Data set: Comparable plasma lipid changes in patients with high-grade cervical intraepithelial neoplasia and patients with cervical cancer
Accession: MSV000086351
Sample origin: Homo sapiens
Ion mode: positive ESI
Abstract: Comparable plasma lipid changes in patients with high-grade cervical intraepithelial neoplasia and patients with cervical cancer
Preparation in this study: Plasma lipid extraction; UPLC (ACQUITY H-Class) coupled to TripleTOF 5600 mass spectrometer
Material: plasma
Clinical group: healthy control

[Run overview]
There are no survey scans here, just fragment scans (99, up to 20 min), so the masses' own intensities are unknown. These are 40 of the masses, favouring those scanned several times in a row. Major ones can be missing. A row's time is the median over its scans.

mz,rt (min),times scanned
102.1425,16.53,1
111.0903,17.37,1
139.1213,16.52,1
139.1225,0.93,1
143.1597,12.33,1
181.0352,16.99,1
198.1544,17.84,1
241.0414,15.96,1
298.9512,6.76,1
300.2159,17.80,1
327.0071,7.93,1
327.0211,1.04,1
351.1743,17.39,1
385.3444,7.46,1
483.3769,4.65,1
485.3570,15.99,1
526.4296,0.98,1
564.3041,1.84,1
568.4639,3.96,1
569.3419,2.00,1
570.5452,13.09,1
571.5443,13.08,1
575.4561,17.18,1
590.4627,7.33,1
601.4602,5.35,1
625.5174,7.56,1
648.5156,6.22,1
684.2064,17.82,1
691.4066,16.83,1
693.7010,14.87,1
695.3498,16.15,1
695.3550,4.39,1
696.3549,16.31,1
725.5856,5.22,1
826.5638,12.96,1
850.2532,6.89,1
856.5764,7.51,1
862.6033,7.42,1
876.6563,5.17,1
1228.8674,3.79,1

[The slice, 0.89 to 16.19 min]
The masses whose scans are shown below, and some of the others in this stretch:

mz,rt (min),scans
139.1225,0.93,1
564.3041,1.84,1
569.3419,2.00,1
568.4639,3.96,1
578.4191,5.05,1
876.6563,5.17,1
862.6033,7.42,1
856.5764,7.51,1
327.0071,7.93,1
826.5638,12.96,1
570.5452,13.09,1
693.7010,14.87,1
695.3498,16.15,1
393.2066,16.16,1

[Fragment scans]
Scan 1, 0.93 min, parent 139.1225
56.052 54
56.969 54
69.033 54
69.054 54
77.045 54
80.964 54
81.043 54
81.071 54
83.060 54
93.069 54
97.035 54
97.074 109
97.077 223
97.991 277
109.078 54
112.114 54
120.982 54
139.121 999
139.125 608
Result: Best ion formula, uncertain: C8H15N2+.

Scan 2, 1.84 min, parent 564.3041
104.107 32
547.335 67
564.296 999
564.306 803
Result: Best ion formula, uncertain: C28H48NNaO7P+. Another ion of the same compound would help confirm this.

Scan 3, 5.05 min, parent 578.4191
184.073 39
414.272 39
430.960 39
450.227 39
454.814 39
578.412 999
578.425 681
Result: Likely the lipid LPC 22:1 (C30H60NO7P, [M+H]+).
Peak formulas, by exact mass: m/z 184.073 C5H15NO4P+; m/z 578.412 C30H61NO7P+ (precursor)

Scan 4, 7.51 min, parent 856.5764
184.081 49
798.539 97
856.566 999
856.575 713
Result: Best ion formula, uncertain: C44H83NNaO13+. Another ion of the same compound would help confirm this.

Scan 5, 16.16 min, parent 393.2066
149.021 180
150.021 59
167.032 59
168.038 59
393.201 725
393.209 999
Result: Likely formula C25H28O4 ([M+H]+, ion C25H29O4+).

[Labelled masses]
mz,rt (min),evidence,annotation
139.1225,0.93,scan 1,tentatively C8H15N2+
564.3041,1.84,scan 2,tentatively C28H48NNaO7P+
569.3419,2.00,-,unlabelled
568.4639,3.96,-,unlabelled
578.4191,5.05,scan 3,"likely LPC 22:1, C30H60NO7P [M+H]+"
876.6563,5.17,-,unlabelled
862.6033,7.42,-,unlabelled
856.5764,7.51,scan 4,tentatively C44H83NNaO13+
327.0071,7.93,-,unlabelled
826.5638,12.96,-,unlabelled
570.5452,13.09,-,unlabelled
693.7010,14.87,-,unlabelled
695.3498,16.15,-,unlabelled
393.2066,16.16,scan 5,probably C25H28O4 [M+H]+